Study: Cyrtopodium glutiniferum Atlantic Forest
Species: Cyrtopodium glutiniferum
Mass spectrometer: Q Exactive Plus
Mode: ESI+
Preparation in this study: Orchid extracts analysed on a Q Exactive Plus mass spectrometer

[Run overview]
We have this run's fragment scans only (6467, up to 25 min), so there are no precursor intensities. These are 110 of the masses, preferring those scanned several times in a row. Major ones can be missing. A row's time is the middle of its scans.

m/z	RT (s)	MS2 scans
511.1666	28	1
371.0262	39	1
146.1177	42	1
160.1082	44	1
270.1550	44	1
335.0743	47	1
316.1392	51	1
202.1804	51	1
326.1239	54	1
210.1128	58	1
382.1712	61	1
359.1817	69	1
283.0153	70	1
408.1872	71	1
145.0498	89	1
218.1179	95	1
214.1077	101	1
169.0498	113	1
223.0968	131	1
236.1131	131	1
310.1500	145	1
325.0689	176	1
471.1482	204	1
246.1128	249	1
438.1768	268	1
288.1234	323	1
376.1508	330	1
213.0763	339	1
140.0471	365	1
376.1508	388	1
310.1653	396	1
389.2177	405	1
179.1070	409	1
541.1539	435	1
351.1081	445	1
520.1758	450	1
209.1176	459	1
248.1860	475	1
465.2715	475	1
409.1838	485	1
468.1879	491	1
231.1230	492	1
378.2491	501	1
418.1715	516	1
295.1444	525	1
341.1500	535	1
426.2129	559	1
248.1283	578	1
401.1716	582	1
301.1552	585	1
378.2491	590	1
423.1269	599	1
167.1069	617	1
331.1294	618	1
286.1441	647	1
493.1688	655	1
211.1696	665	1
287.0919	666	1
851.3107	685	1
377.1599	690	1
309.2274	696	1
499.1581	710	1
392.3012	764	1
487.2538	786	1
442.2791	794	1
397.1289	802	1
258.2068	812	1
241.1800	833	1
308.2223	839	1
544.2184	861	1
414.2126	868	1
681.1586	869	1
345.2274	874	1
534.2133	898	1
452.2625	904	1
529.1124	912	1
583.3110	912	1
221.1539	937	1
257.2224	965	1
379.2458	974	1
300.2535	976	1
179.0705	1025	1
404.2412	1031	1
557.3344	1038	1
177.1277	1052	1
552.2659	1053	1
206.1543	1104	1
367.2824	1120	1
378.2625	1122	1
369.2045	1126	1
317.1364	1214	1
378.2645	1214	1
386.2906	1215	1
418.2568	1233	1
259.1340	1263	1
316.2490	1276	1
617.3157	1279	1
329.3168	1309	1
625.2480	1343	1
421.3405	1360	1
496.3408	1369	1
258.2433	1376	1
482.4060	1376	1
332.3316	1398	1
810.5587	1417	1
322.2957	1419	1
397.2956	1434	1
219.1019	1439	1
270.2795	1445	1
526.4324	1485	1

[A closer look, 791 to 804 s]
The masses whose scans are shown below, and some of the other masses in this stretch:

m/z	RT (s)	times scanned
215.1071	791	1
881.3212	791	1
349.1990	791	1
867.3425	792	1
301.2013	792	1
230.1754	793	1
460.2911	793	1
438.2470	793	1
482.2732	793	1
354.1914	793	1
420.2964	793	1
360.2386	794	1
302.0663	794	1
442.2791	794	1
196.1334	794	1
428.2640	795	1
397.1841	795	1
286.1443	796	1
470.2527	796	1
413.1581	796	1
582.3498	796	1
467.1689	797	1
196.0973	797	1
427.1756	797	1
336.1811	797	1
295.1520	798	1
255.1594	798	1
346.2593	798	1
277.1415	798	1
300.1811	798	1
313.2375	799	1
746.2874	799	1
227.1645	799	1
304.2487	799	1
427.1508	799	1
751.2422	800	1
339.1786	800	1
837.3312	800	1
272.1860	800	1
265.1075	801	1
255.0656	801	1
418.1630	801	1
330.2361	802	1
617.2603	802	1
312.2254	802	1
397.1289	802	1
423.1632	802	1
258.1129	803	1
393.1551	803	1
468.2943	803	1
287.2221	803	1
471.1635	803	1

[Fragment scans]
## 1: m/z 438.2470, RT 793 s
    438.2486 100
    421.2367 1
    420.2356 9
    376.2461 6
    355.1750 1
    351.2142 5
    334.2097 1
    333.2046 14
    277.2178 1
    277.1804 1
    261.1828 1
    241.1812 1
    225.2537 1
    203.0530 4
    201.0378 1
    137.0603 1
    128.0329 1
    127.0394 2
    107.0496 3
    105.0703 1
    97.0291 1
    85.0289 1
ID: C21H37NNaO7+; most likely C21H37NO7 as [M+Na]+. No structure assigned.
Peak formulas, by exact mass: 438.2486 C21H37NNaO7+ (precursor) | 355.1750 C16H28NaO7+ (C5H9N lost) | 333.2046 C18H30NaO4+ (C3H7NO3 lost) | 277.2178 C18H29O2+ (C3H8NNaO5 lost) | 277.1804 C17H25O3+ | 241.1812 C14H25O3+ (C7H12NNaO4 lost) | 203.0530 C6H12NaO6+ | 201.0378 C6H10NaO6+ | 137.0603 C8H9O2+ | 128.0329 C3H7NNaO3+ | 127.0394 C6H7O3+ | 107.0496 C7H7O+ | 105.0703 C8H9+ | 97.0291 C5H5O2+ | 85.0289 C4H5O2+

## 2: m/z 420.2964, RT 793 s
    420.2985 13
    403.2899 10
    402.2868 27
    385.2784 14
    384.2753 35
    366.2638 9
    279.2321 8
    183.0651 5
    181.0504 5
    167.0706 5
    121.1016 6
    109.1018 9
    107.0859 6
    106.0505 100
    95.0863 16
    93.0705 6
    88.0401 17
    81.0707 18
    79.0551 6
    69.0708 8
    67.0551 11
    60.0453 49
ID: C21H42NO7+; most likely C21H41NO7 as [M+H]+. No structure assigned.
Peak formulas, by exact mass: 420.2985 C21H42NO7+ (precursor) | 402.2868 C21H40NO6+ (H2O lost) | 384.2753 C21H38NO5+ (2 H2O lost) | 183.0651 C9H11O4+ | 181.0504 C9H9O4+ | 167.0706 C9H11O3+ | 121.1016 C9H13+ | 109.1018 C8H13+ | 107.0859 C8H11+ | 106.0505 C3H8NO3+ | 95.0863 C7H11+ | 93.0705 C7H9+ | 88.0401 C3H6NO2+ | 81.0707 C6H9+ | 79.0551 C6H7+ | 69.0708 C5H9+ | 67.0551 C5H7+ | 60.0453 C2H6NO+

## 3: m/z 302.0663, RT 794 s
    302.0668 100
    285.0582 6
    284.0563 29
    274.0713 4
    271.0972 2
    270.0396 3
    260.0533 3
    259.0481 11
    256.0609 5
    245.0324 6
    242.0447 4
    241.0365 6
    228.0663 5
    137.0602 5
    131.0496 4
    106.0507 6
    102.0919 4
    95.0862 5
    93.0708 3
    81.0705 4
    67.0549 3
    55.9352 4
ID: C15H12NO6+; most likely C15H11NO6 as [M+H]+. No structure assigned.
Peak formulas, by exact mass: 302.0668 C15H12NO6+ (precursor) | 284.0563 C15H10NO5+ (H2O lost) | 259.0481 C13H9NO5+• | 256.0609 C14H10NO4+ (CH2O2 lost) | 245.0324 C12H7NO5+• | 228.0663 C13H10NO3+ (C2H2O3 lost) | 131.0496 C9H7O+ (C6H5NO5 lost) | 67.0549 C5H7+

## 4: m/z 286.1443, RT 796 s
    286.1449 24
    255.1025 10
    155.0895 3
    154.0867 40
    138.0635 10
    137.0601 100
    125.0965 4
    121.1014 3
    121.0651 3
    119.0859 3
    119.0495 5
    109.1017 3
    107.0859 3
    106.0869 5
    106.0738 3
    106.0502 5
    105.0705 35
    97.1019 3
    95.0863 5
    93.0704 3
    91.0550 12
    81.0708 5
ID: C17H20NO3+; most likely C17H19NO3 as [M+H]+. No structure assigned.
Peak formulas, by exact mass: 286.1449 C17H20NO3+ (precursor) | 255.1025 C16H15O3+ (CH5N lost) | 154.0867 C8H12NO2+ (C9H8O lost) | 137.0601 C8H9O2+ (C9H11NO lost) | 119.0495 C8H7O+ (C9H13NO2 lost) | 106.0869 C4H12NO2+ (C13H8O lost) | 106.0502 C3H8NO3+ (C14H12 lost) | 105.0705 C8H9+ (C9H11NO3 lost) | 95.0863 C7H11+ (C10H9NO3 lost) | 91.0550 C7H7+ (C10H13NO3 lost) | 81.0708 C6H9+
Chance of each structure for C17H19NO3 [M+H]+: N-[2-(3,4-dihydroxyphenyl)ethyl]-3-phenylpropanamide, O=C(CCc1ccccc1)NCCc1ccc(O)c(O)c1, p=24% | something else, p=76%

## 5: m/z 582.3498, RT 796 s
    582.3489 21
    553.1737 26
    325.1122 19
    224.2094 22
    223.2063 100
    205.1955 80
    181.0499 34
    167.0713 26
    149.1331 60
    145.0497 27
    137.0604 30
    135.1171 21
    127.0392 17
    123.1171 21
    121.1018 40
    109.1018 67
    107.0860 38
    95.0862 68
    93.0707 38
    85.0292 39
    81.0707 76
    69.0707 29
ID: C27H52NO12+; most likely C27H48O12 as [M+NH4]+. No structure assigned.
Peak formulas, by exact mass: 582.3489 C27H52NO12+ (precursor) | 223.2063 C15H27O+ | 205.1955 C15H25+ | 181.0499 C9H9O4+ | 167.0713 C9H11O3+ | 149.1331 C11H17+ | 145.0497 C6H9O4+ | 137.0604 C8H9O2+ | 135.1171 C10H15+ | 127.0392 C6H7O3+ | 123.1171 C9H15+ | 121.1018 C9H13+ | 109.1018 C8H13+ | 107.0860 C8H11+ | 95.0862 C7H11+ | 93.0707 C7H9+ | 85.0292 C4H5O2+ | 81.0707 C6H9+ | 69.0707 C5H9+

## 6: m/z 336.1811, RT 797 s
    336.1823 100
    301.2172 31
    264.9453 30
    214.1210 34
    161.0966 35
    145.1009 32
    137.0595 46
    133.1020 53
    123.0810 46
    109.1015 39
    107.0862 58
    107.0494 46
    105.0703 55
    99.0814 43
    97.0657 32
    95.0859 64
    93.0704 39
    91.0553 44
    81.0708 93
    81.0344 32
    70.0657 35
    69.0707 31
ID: Composition C18H26NO5+; not identified further.
Peak formulas, by exact mass: 336.1823 C18H26NO5+ (precursor) | 161.0966 C11H13O+ (C7H13NO4 lost) | 137.0595 C8H9O2+ (C10H17NO3 lost) | 133.1020 C10H13+ | 123.0810 C8H11O+ | 109.1015 C8H13+ | 107.0862 C8H11+ | 107.0494 C7H7O+ | 105.0703 C8H9+ | 99.0814 C6H11O+ | 97.0657 C6H9O+ | 95.0859 C7H11+ | 93.0704 C7H9+ | 91.0553 C7H7+ | 81.0708 C6H9+ | 81.0344 C5H5O+ | 70.0657 C4H8N+ | 69.0707 C5H9+
Chance of each structure for C18H22O5 [M+NH4]+: Zearalenone, CC1CCCC(=O)CCCC=Cc2cc(O)cc(O)c2C(=O)O1, p=27% | CC1CC=CCCC=CC(O)Cc2cc(O)cc(O)c2C(=O)O1, p=4% | something else, p=69%

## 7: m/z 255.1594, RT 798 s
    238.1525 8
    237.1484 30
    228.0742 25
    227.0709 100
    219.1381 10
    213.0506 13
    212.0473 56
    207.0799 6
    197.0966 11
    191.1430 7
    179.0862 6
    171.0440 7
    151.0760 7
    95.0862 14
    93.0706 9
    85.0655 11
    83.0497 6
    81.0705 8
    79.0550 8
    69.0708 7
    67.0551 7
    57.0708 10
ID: C14H23O4+; most likely C14H22O4 as [M+H]+. No structure assigned. Much of the strong signal is not assigned to this ion.

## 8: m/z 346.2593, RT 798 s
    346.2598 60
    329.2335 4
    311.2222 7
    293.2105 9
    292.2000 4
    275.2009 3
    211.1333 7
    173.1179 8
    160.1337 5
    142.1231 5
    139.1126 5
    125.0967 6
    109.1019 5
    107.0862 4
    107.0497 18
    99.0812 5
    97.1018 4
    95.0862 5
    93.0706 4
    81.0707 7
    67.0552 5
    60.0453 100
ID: Ion formula probably C18H36NO5+. The call may need more than this one scan.
Peak formulas, by exact mass: 346.2598 C18H36NO5+ (precursor) | 311.2222 C18H31O4+ (H2O + NH3 lost) | 173.1179 C9H17O3+ (C9H19NO2 lost) | 160.1337 C8H18NO2+ (C10H18O3 lost) | 139.1126 C9H15O+ | 125.0967 C8H13O+ | 109.1019 C8H13+ | 107.0497 C7H7O+ | 99.0812 C6H11O+ | 95.0862 C7H11+ | 93.0706 C7H9+ | 81.0707 C6H9+ | 67.0552 C5H7+

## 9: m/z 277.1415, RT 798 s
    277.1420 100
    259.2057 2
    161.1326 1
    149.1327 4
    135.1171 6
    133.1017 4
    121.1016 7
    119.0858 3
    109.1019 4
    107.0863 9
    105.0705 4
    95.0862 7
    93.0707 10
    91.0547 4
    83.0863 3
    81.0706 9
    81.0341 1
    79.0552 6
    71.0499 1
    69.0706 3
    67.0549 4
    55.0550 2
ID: C14H22NaO4+; most likely C14H22O4 as [M+Na]+. No structure assigned.
Peak formulas, by exact mass: 277.1420 C14H22NaO4+ (precursor) | 161.1326 C12H17+ (C2H5NaO4 lost) | 149.1327 C11H17+ (C3H5NaO4 lost) | 135.1171 C10H15+ (C4H7NaO4 lost) | 133.1017 C10H13+ (C4H9NaO4 lost) | 121.1016 C9H13+ (C5H9NaO4 lost) | 119.0858 C9H11+ (C5H11NaO4 lost) | 109.1019 C8H13+ (C6H9NaO4 lost) | 107.0863 C8H11+ (C6H11NaO4 lost) | 105.0705 C8H9+ (C6H13NaO4 lost) | 95.0862 C7H11+ (C7H11NaO4 lost) | 93.0707 C7H9+ (C7H13NaO4 lost) | 91.0547 C7H7+ (C7H15NaO4 lost) | 83.0863 C6H11+ (C8H11NaO4 lost) | 81.0706 C6H9+ (C8H13NaO4 lost) | 81.0341 C5H5O+ (C9H17NaO3 lost) | 79.0552 C6H7+ (C8H15NaO4 lost) | 71.0499 C4H7O+ | 69.0706 C5H9+ | 67.0549 C5H7+ | 55.0550 C4H7+

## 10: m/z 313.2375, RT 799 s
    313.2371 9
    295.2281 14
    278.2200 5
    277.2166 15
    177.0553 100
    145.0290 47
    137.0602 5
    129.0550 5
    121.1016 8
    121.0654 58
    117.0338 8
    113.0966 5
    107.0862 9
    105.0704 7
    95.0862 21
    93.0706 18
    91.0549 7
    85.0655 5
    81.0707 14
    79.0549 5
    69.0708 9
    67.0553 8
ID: Composition C18H33O4+; not identified further.

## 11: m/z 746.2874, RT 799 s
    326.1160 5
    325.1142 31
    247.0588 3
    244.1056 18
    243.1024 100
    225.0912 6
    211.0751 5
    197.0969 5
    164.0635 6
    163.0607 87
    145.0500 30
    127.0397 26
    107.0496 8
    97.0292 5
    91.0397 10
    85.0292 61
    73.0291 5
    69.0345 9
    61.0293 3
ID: C33H48NO18+; most likely C33H44O18 as [M+NH4]+. No structure assigned.
Peak formulas, by exact mass: 325.1142 C12H21O10+ | 243.1024 C15H15O3+ | 225.0912 C15H13O2+ | 197.0969 C14H13O+ | 163.0607 C6H11O5+ | 145.0500 C6H9O4+ | 127.0397 C6H7O3+ | 107.0496 C7H7O+ | 97.0292 C5H5O2+ | 91.0397 C3H7O3+ | 85.0292 C4H5O2+ | 73.0291 C3H5O2+ | 69.0345 C4H5O+

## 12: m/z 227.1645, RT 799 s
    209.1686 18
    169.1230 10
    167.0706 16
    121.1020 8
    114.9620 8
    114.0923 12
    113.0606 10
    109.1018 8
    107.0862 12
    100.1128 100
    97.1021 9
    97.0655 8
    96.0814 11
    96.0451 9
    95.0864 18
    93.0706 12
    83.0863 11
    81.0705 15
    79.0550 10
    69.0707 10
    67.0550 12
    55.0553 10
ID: C13H23O3+; most likely C13H22O3 as [M+H]+. No structure assigned.

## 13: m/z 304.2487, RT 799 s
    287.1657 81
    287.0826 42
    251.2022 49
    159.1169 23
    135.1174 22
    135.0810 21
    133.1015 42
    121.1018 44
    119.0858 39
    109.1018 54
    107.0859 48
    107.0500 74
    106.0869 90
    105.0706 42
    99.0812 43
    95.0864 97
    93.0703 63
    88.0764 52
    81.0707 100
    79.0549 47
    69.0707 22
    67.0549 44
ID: Composition C16H34NO4+; not identified further.
Peak formulas, by exact mass: 251.2022 C16H27O2+ (2 H2O + NH3 lost) | 159.1169 C12H15+ | 135.1174 C10H15+ | 135.0810 C9H11O+ | 133.1015 C10H13+ | 121.1018 C9H13+ | 119.0858 C9H11+ | 109.1018 C8H13+ | 107.0859 C8H11+ | 107.0500 C7H7O+ | 106.0869 C4H12NO2+ (C12H22O2 lost) | 105.0706 C8H9+ | 99.0812 C6H11O+ | 95.0864 C7H11+ | 93.0703 C7H9+ | 88.0764 C4H10NO+ | 81.0707 C6H9+ | 79.0549 C6H7+ | 69.0707 C5H9+ | 67.0549 C5H7+

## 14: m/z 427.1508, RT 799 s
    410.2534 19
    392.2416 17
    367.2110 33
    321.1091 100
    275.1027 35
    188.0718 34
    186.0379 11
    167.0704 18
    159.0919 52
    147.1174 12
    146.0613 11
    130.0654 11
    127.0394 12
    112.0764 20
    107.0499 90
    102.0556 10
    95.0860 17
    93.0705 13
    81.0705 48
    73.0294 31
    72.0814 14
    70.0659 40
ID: C22H23N2O7+; most likely C22H22N2O7 as [M+H]+. No structure assigned.
Peak formulas, by exact mass: 321.1091 C15H17N2O6+ (C7H6O lost) | 188.0718 C11H10NO2+ | 167.0704 C9H11O3+ | 159.0919 C10H11N2+ | 147.1174 C11H15+ | 146.0613 C9H8NO+ | 130.0654 C9H8N+ | 127.0394 C6H7O3+ | 112.0764 C6H10NO+ | 107.0499 C7H7O+ | 102.0556 C4H8NO2+ | 95.0860 C7H11+ | 93.0705 C7H9+ | 81.0705 C6H9+ | 73.0294 C3H5O2+ | 72.0814 C4H10N+ | 70.0659 C4H8N+

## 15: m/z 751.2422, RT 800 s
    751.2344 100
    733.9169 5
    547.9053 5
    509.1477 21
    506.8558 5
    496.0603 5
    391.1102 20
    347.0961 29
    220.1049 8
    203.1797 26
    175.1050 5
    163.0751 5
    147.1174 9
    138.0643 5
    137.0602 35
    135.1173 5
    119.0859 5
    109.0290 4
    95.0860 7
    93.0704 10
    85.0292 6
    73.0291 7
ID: Appears at about the same time as scan 11, and the two masses fit one molecule, C33H44O18, as [M+NH4]+ there and [M+Na]+ here. Going by this scan only: By mass alone: 147.1174 C11H15+, 135.1173 C10H15+, 119.0859 C9H11+, 109.0290 C6H5O2+, 95.0860 C7H11+, 93.0704 C7H9+, 85.0292 C4H5O2+, 73.0291 C3H5O2+.

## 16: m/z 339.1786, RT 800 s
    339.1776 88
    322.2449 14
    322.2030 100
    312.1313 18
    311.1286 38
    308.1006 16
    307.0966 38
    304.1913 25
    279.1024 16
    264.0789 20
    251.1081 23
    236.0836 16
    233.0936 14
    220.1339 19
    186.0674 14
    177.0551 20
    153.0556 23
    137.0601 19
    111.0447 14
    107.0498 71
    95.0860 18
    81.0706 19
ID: By mass alone: 111.0447 C6H7O2+, 107.0498 C7H7O+, 95.0860 C7H11+, 81.0706 C6H9+.

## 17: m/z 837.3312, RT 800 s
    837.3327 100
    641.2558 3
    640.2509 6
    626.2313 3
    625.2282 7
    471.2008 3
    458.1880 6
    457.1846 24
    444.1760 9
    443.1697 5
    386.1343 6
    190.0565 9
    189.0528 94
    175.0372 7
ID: C42H54NaO16+; most likely C42H54O16 as [M+Na]+. No structure assigned.
Peak formulas, by exact mass: 837.3327 C42H54NaO16+ (precursor) | 625.2282 C31H38NaO12+ | 457.1846 C23H30NaO8+ | 443.1697 C22H28NaO8+ | 189.0528 C9H10NaO3+ | 175.0372 C8H8NaO3+

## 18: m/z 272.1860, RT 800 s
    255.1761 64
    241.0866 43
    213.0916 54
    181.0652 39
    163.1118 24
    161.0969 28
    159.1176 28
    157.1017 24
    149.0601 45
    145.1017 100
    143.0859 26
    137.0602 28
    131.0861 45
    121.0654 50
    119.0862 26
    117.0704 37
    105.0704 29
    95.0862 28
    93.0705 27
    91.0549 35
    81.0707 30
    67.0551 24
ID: Comes out with scan 9, and together they fit one molecule, C14H22O4, as [M+Na]+ there and [M+NH4]+ here. The ion is then C14H26NO4+.
Peak formulas, by exact mass: 163.1118 C11H15O+ | 161.0969 C11H13O+ | 159.1176 C12H15+ | 157.1017 C12H13+ | 149.0601 C9H9O2+ | 145.1017 C11H13+ | 143.0859 C11H11+ | 137.0602 C8H9O2+ | 131.0861 C10H11+ | 121.0654 C8H9O+ | 119.0862 C9H11+ | 117.0704 C9H9+ | 105.0704 C8H9+ | 95.0862 C7H11+ (C7H15NO4 lost) | 93.0705 C7H9+ (C7H17NO4 lost) | 91.0549 C7H7+ | 81.0707 C6H9+ (C8H17NO4 lost) | 67.0551 C5H7+

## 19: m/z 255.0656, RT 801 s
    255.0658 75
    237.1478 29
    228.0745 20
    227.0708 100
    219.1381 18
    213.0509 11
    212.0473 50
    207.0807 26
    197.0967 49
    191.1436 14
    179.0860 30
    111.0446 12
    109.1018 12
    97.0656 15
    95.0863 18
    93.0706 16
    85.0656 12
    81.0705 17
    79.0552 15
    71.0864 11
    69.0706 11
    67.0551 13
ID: Composition C15H11O4+; not identified further.

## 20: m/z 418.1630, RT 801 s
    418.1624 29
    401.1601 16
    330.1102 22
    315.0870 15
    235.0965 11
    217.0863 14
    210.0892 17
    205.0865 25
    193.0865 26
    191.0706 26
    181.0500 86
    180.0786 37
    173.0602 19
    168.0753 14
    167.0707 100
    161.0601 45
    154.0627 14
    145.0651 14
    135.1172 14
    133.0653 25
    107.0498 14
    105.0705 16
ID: By mass alone: 145.0651 C10H9O+, 135.1172 C10H15+, 107.0498 C7H7O+, 105.0705 C8H9+.

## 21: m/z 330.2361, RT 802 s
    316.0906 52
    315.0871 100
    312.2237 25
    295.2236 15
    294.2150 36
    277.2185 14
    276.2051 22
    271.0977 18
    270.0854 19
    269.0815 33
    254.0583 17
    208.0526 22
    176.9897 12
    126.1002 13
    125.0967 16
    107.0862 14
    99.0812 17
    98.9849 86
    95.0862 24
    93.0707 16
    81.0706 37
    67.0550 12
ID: Ion formula probably C18H33O5+. What was isolated is the M+1 isotope of that ion.

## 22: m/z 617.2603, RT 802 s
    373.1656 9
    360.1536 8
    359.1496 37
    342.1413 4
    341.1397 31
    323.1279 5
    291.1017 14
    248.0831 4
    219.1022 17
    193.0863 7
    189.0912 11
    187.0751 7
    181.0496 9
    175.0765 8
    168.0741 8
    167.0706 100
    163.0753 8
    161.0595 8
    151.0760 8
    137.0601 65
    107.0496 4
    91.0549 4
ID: Composition C32H41O12+; not identified further.
Peak formulas, by exact mass: 373.1656 C21H25O6+ | 359.1496 C20H23O6+ | 341.1397 C20H21O5+ | 219.1022 C13H15O3+ | 193.0863 C11H13O3+ | 189.0912 C12H13O2+ | 181.0496 C9H9O4+ | 175.0765 C11H11O2+ | 167.0706 C9H11O3+ | 163.0753 C10H11O2+ | 161.0595 C10H9O2+ | 151.0760 C9H11O2+ | 137.0601 C8H9O2+ | 107.0496 C7H7O+ | 91.0549 C7H7+

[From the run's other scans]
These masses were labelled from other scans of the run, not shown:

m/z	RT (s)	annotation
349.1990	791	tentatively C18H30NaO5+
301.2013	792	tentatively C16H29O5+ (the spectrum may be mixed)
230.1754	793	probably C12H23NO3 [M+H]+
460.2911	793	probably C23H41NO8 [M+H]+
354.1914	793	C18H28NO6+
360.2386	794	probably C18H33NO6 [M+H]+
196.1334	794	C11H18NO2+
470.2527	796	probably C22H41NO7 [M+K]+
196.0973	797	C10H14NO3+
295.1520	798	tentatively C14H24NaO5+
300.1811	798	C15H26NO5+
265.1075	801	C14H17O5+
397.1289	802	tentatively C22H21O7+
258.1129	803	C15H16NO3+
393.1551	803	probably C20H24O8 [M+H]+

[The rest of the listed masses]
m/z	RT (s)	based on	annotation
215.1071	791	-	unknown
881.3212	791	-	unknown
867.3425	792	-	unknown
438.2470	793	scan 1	probably C21H37NO7 [M+Na]+
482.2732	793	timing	probably [M+Na]+ of the molecule that gives 460.2911 (C23H41NO8)
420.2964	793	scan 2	probably C21H41NO7 [M+H]+
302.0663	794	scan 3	probably C15H11NO6 [M+H]+
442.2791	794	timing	probably [M+Na]+ of the molecule that gives 420.2964 (C21H41NO7)
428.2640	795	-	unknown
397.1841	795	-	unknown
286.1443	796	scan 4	probably C17H19NO3 [M+H]+
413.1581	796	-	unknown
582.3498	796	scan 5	probably C27H48O12 [M+NH4]+
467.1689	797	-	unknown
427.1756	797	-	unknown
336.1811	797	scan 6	C18H26NO5+
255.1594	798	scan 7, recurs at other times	probably C14H22O4 [M+H]+ (the spectrum may be mixed) (perhaps background, or a peak's tail)
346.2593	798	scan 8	tentatively C18H36NO5+
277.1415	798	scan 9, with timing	probably [M+Na]+ of the molecule that gives 272.1860 (C14H22O4)
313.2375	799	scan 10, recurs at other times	probably C18H33O4+ (perhaps background, or a peak's tail)
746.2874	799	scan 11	probably C33H44O18 [M+NH4]+
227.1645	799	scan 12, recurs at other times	probably C13H22O3 [M+H]+ (perhaps background, or a peak's tail)
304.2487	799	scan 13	C16H34NO4+
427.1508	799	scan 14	probably C22H22N2O7 [M+H]+
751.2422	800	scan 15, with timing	probably [M+Na]+ of the molecule that gives 746.2874 (C33H44O18)
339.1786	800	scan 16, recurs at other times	unknown (perhaps background, or a peak's tail)
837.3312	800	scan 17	probably C42H54O16 [M+Na]+
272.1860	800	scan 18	probably C14H22O4 [M+NH4]+
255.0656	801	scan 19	probably C15H11O4+
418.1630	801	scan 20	unknown
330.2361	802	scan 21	perhaps an isotope peak of C18H33O5+
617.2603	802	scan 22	C32H41O12+
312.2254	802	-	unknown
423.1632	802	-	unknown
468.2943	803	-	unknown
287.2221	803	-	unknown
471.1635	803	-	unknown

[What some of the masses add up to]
- At 793 s, 2 masses probably come from one molecule, C23H41NO8: 460.2911 [M+H]+ and 482.2732 [M+Na]+.
- At 793 s, 2 masses probably come from one molecule, C21H41NO7: 420.2964 [M+H]+ and 442.2791 [M+Na]+.
- At 799 s, 2 masses probably come from one molecule, C33H44O18: 746.2874 [M+NH4]+ and 751.2422 [M+Na]+.
- At 800 s, 2 masses probably come from one molecule, C14H22O4: 272.1860 [M+NH4]+ and 277.1415 [M+Na]+.